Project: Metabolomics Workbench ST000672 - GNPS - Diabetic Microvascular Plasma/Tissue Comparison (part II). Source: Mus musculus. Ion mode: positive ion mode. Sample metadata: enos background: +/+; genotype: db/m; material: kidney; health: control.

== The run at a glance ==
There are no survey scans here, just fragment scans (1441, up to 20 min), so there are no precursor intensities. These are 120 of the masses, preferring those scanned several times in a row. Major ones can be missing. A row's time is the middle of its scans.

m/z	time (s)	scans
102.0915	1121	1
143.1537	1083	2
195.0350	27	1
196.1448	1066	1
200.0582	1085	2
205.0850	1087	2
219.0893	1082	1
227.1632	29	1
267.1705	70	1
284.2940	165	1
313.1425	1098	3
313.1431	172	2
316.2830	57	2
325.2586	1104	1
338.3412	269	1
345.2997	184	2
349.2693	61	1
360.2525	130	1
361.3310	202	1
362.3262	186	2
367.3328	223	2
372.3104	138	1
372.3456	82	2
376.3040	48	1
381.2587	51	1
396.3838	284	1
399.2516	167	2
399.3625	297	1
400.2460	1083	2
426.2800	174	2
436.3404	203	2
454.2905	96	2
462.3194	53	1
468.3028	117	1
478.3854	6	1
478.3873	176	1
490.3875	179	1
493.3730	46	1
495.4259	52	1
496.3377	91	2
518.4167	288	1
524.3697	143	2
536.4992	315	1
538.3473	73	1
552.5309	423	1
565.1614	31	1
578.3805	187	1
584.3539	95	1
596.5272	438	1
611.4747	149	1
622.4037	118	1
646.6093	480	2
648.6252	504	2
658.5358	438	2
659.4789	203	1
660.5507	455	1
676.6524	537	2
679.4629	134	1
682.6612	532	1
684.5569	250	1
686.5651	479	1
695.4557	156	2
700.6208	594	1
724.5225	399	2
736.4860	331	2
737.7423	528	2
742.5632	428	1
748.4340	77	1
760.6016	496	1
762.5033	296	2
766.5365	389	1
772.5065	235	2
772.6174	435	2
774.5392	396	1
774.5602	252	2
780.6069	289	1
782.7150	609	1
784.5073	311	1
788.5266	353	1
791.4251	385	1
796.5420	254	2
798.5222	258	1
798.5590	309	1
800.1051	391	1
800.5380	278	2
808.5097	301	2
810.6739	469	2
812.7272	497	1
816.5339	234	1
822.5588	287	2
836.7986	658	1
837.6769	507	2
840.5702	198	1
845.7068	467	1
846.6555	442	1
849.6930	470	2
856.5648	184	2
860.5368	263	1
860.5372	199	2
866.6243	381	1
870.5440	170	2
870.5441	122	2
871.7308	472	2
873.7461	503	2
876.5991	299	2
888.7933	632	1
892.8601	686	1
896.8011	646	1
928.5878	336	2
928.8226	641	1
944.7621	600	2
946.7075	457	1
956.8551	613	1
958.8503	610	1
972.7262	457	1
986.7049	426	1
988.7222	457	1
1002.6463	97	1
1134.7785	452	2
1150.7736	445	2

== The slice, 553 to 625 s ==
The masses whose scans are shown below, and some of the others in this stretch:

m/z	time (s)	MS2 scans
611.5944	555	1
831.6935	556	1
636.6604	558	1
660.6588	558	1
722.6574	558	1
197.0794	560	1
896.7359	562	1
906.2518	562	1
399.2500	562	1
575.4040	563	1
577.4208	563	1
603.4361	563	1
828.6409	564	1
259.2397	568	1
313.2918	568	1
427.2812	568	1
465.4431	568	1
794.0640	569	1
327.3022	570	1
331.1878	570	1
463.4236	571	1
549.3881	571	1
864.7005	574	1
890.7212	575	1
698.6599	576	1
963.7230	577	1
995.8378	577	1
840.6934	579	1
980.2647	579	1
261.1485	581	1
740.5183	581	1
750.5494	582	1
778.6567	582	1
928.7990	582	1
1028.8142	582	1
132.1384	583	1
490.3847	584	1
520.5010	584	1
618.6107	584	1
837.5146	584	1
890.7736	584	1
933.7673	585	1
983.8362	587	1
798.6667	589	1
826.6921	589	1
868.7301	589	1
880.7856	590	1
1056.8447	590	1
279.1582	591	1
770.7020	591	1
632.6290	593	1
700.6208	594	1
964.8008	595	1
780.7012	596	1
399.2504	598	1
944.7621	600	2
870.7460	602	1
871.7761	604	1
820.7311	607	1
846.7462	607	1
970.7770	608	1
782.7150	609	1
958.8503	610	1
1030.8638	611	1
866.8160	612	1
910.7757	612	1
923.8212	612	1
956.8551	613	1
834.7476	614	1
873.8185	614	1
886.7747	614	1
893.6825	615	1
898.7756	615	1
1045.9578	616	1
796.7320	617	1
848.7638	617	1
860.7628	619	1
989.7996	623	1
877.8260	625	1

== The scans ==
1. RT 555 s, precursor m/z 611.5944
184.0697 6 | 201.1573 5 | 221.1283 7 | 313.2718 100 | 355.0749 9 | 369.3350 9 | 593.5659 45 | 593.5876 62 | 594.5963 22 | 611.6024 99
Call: Tentative composition C39H79O4+. (p = 0.76). Likely class: Glycerolipids.
Assigned peaks: 313.2718 C19H37O3+; 369.3350 C23H45O3+; 593.5876 C39H77O3+ (H2O lost); 611.6024 C39H79O4+ (precursor)

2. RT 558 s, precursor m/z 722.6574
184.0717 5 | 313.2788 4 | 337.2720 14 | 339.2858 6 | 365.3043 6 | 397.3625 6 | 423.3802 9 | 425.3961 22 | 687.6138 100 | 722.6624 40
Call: The ion is C45H88NO5+.

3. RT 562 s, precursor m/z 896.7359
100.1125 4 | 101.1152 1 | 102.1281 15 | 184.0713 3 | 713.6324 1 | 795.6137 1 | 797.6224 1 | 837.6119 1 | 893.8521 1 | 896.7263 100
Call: By mass alone: 102.1281 C6H16N+, 100.1125 C6H14N+.

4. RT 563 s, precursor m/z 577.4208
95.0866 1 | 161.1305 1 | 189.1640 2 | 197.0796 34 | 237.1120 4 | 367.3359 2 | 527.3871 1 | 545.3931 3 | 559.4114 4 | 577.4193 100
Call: Mass differences fit H2O to 559.4114. Ranked ion formulas (unconfirmed): C38H57O4+ 0.89. Assuming C38H57O4+: fragment formulas: 559.4114 C38H55O3+, 545.3931 C37H53O3+, 527.3871 C37H51O2+, 367.3359 C27H43+, 237.1120 C13H17O4+, 197.0796 C10H13O4+, 189.1640 C14H21+, 95.0866 C7H11+.

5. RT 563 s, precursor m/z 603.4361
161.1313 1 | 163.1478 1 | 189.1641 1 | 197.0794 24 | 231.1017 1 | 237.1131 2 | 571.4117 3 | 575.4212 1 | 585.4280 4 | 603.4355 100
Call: Mass differences fit H2O to 585.4280, CH4O to 571.4117. By mass alone: 163.1478 C12H19+.

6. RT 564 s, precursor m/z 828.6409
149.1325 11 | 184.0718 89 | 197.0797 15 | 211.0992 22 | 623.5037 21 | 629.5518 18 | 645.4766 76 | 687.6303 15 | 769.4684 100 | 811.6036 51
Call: Tentative composition C47H91NO8P+. (p = 0.66).
Assigned peaks: 149.1325 C11H17+; 197.0797 C10H13O4+; 623.5037 C34H72O7P+; 629.5518 C41H73O4+; 687.6303 C45H83O4+ (C2H8NO4P lost)

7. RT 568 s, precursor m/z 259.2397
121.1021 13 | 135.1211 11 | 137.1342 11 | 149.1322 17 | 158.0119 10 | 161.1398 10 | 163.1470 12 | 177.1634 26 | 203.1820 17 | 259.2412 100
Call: The ion is C19H31+.

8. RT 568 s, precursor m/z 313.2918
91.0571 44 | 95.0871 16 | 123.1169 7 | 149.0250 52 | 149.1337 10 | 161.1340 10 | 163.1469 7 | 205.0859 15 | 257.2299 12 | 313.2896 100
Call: Mass differences fit C4H8 to 257.2299. By mass alone: 149.1337 C11H17+, 123.1169 C9H15+.

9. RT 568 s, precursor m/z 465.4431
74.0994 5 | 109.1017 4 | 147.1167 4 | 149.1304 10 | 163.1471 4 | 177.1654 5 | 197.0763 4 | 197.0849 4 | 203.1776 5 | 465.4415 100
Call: By mass alone: 147.1167 C11H15+, 109.1017 C8H13+.

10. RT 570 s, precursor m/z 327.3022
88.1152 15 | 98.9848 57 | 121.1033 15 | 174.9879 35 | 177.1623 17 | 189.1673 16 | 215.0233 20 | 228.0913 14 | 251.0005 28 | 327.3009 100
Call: Tentative composition C24H39+.

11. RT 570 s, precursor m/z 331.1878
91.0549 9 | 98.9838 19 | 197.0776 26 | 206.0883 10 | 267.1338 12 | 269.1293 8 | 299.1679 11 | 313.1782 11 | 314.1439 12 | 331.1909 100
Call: Tentative composition C20H27O4+.

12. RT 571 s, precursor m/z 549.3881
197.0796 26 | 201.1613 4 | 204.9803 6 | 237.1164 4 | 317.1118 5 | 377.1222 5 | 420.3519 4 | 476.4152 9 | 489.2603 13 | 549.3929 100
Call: Mass differences fit C5H7NO3 to 420.3519.

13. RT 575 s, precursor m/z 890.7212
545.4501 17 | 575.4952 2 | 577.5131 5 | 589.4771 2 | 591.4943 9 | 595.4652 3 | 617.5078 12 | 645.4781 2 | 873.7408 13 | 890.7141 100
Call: The ion is C57H96NO6+. (p = 0.96). Likely class: Glycerolipids.
Assigned peaks: 577.5131 C37H69O4+; 589.4771 C37H65O5+; 591.4943 C37H67O5+; 617.5078 C39H69O5+; 890.7141 C57H96NO6+ (precursor)

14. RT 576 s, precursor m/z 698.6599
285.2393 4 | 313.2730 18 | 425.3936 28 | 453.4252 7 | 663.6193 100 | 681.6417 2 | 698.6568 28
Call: The ion is C43H88NO5+.

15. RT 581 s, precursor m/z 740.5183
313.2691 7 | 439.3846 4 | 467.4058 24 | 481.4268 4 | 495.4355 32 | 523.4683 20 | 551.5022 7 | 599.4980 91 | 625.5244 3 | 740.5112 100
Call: Fragments are those of a phosphatidylethanolamine. Mass fits PE 36:4, C41H74NO8P, as [M+H]+.
Assigned peaks: 467.4058 C29H55O4+; 523.4683 C33H63O4+; 551.5022 C35H67O4+ (C6H8NO4P lost)

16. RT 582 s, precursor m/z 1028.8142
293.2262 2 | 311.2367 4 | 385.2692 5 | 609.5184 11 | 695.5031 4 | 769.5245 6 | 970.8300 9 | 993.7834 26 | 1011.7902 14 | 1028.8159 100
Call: Mass differences fit NH3 to 1011.7902, H2O + NH3 to 993.7834.

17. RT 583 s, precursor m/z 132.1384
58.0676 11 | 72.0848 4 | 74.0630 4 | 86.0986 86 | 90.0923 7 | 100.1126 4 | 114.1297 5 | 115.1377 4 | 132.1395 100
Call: Tentative composition C7H18NO+. A better scan would help confirm this.

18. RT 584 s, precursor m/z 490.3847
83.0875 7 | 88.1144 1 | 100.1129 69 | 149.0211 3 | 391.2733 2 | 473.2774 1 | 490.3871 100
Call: Tentative composition C30H52NO4+. (p = 0.87).
Assigned peaks: 100.1129 C6H14N+; 490.3871 C30H52NO4+ (precursor)

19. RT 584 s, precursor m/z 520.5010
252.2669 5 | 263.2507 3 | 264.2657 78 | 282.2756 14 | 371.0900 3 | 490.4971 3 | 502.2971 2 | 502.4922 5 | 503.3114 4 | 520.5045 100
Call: Ranked ion formulas (unconfirmed): C34H66NO2+ 0.62. Assuming C34H66NO2+: fragment formulas: 264.2657 C18H34N+, 252.2669 C17H34N+.

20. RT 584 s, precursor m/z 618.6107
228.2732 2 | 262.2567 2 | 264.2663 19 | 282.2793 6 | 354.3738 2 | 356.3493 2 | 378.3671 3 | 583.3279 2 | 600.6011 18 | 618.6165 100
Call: Lipid: Cer 18:1;O2/23:0 (C41H81NO3, [M+H-H2O]+). Double-bond positions are not determined.
Assigned peaks: 264.2663 C18H34N+; 282.2793 C18H36NO+; 354.3738 C23H48NO+; 356.3493 C22H46NO2+; 600.6011 C41H78NO+ (H2O lost); 618.6165 C41H80NO2+ (precursor)

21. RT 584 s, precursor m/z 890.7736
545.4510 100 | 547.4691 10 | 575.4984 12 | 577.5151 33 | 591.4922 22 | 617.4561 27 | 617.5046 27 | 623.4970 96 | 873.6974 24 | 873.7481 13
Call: The ion is C55H104NO7+. (p = 0.92). Likely class: Glycerolipids.
Assigned peaks: 545.4510 C35H61O4+; 547.4691 C35H63O4+; 575.4984 C37H67O4+; 577.5151 C37H69O4+; 591.4922 C37H67O5+; 873.7481 C55H101O7+ (NH3 lost)

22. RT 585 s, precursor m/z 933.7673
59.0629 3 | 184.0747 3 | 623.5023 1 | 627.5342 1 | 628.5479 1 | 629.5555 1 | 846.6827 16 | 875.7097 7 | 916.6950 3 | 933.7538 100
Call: Tentative composition C59H101N2O6+. Another ion of the same compound would help confirm this. (p = 0.55).
Assigned peaks: 629.5555 C40H73N2O3+; 875.7097 C57H95O6+ (C2H6N2 lost); 933.7538 C59H101N2O6+ (precursor)

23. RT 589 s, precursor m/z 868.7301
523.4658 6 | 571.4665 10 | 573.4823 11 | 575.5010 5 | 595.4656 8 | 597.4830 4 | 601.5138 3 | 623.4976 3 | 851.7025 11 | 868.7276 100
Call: Level 4: C55H98NO6+.
Assigned peaks: 571.4665 C37H63O4+; 573.4823 C37H65O4+; 575.5010 C37H67O4+; 595.4656 C39H63O4+; 597.4830 C39H65O4+; 601.5138 C39H69O4+; 623.4976 C41H67O4+; 868.7276 C55H98NO6+ (precursor)

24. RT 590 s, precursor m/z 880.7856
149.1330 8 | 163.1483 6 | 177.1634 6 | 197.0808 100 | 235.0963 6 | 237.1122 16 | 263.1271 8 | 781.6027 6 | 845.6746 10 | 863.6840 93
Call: Tentative composition C54H106NO7+. Another ion of the same compound would help confirm this. (p = 0.53).
Assigned peaks: 149.1330 C11H17+; 163.1483 C12H19+; 177.1634 C13H21+; 197.0808 C10H13O4+; 235.0963 C13H15O4+; 237.1122 C13H17O4+; 263.1271 C15H19O4+

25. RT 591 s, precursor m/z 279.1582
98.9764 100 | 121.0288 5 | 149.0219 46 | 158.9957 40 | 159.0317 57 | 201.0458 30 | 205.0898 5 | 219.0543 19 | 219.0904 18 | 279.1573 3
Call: Reads as calcium adduct ion (CaC10H27N2O4+). (p = 0.73)

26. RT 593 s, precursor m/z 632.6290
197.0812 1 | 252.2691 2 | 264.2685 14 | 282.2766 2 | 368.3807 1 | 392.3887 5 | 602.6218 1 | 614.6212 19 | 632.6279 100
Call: Fragments are those of a ceramide. Mass fits Cer 18:1;O2/24:0, C42H83NO3, as [M+H-H2O]+. Double-bond positions are not determined.
Assigned peaks: 252.2691 C17H34N+; 264.2685 C18H34N+; 282.2766 C18H36NO+; 392.3887 C26H50NO+; 602.6218 C41H80NO+ (CH2O lost); 614.6212 C42H80NO+ (H2O lost); 632.6279 C42H82NO2+ (precursor)

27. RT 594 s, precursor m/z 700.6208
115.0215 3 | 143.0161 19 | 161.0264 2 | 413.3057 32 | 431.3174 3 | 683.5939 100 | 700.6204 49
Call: Tentatively octadecyl 3-(3-octadecoxy-3-oxopropyl)sulfanylpropanoate, CCCCCCCCCCCCCCCCCCOC(=O)CCSCCC(=O)OCCCCCCCCCCCCCCCCCC or a related isomer (C42H82O4S, [M+NH4]+). (p = 0.52).
Assigned peaks: 143.0161 C6H7O2S+; 683.5939 C42H83O4S+ (NH3 lost); 700.6204 C42H86NO4S+ (precursor)

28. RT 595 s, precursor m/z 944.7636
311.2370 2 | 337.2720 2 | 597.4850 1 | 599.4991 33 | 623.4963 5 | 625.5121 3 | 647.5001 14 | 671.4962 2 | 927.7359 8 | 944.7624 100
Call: Lipid: TG 58:10 (C61H98O6, [M+NH4]+). Only the total of carbons and double bonds is known.
Assigned peaks: 311.2370 C22H31O+; 337.2720 C21H37O3+; 599.4991 C39H67O4+; 625.5121 C41H69O4+; 647.5001 C43H67O4+; 671.4962 C45H67O4+; 927.7359 C61H99O6+ (NH3 lost); 944.7624 C61H102NO6+ (precursor)

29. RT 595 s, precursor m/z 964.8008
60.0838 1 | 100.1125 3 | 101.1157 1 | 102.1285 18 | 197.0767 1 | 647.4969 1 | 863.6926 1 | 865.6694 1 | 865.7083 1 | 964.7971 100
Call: By mass alone: 102.1285 C6H16N+, 100.1125 C6H14N+.

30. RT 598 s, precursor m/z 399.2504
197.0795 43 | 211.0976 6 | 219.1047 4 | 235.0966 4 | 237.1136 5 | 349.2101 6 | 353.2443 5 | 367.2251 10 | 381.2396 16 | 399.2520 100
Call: The ion is C25H35O4+. (p = 0.98).
Possible structures for C25H34O4 [M+H]+ (probability): COC1=C(OC)C(=O)C(CCCCCCCCCCc2ccccc2)=C(C)C1=O (0.28); not listed (0.72)
Assigned peaks: 197.0795 C10H13O4+; 211.0976 C11H15O4+ (C14H20 lost); 235.0966 C13H15O4+ (C12H20 lost); 237.1136 C13H17O4+ (C12H18 lost); 353.2443 C24H33O2+ (CH2O2 lost); 367.2251 C24H31O3+ (CH4O lost); 381.2396 C25H33O3+ (H2O lost); 399.2520 C25H35O4+ (precursor)

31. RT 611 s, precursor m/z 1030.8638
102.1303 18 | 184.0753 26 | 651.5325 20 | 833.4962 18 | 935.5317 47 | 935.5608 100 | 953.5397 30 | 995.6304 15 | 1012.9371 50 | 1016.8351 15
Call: Tentative composition C65H117NNaO6+. Another ion of the same compound would help confirm this.

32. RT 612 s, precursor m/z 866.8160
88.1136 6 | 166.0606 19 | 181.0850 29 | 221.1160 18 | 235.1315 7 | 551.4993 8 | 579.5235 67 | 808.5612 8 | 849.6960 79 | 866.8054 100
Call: Tentative composition C54H108NO6+. (p = 0.61).
Assigned peaks: 181.0850 C10H13O3+; 221.1160 C13H17O3+; 235.1315 C14H19O3+; 551.4993 C35H67O4+; 866.8054 C54H108NO6+ (precursor)

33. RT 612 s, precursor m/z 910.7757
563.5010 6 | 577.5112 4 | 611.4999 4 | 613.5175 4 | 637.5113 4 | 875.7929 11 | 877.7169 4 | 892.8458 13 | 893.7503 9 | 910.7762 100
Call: The ion is C58H104NO6+. (p = 0.99). Likely class: Glycerolipids.
Assigned peaks: 563.5010 C36H67O4+; 611.4999 C40H67O4+; 613.5175 C40H69O4+; 893.7503 C58H101O6+ (NH3 lost); 910.7762 C58H104NO6+ (precursor)

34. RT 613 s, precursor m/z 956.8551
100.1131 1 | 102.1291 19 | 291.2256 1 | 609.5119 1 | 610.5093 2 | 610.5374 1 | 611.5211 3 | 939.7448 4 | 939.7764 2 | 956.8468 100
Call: By mass alone: 102.1291 C6H16N+, 100.1131 C6H14N+.

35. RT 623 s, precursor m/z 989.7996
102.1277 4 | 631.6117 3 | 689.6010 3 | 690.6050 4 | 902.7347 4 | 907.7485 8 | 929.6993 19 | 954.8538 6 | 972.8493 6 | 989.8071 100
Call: By mass alone: 102.1277 C6H16N+.

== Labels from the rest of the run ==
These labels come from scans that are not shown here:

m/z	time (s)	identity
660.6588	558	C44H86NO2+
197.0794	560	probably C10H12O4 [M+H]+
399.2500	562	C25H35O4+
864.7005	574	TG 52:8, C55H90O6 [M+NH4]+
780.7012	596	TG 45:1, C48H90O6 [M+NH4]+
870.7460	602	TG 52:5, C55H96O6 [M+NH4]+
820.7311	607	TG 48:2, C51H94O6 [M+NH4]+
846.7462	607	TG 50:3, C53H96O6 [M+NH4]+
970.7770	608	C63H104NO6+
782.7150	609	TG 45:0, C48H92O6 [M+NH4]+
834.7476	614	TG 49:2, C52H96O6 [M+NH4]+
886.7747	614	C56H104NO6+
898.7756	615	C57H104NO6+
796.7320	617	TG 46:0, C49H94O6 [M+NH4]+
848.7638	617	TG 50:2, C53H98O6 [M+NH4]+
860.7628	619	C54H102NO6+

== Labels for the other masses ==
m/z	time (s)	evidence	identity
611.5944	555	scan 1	tentatively C39H79O4+
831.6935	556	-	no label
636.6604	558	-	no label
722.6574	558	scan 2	probably C45H88NO5+
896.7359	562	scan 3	no label
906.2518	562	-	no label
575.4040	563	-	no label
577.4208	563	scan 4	no label
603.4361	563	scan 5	no label
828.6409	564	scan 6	tentatively C47H91NO8P+
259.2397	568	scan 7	probably C19H31+
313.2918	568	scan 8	no label
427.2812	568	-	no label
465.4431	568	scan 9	no label
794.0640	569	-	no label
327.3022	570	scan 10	tentatively C24H39+
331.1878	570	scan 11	tentatively C20H27O4+
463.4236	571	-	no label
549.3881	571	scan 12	no label
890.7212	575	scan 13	C57H96NO6+
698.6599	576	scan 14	probably C43H88NO5+
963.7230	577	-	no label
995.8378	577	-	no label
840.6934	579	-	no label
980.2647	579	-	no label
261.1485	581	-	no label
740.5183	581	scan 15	PE 36:4, C41H74NO8P [M+H]+
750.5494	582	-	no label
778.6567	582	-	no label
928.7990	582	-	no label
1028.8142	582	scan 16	no label
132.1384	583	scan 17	tentatively C7H18NO+
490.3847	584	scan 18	tentatively C30H52NO4+
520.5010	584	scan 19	no label
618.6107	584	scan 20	Cer 18:1;O2/23:0, C41H81NO3 [M+H-H2O]+
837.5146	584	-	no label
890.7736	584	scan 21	C55H104NO7+
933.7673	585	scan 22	tentatively C59H101N2O6+
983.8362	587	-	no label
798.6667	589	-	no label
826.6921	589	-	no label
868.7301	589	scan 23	C55H98NO6+
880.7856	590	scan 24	tentatively C54H106NO7+
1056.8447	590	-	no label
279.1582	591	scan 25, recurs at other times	probably a calcium adduct ion (perhaps background, or a peak's tail)
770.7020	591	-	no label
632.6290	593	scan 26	Cer 18:1;O2/24:0, C42H83NO3 [M+H-H2O]+
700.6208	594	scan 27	tentatively octadecyl 3-(3-octadecoxy-3-oxopropyl)sulfanylpropanoate or an isomer, C42H82O4S [M+NH4]+, usually a lab contaminant
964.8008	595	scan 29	no label
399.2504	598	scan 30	C25H35O4+
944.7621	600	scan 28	TG 58:10, C61H98O6 [M+NH4]+
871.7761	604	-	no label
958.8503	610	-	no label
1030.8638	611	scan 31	tentatively C65H117NNaO6+
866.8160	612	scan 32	tentatively C54H108NO6+
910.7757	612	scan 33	C58H104NO6+
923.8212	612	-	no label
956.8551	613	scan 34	no label
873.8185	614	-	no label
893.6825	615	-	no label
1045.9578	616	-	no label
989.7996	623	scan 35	no label
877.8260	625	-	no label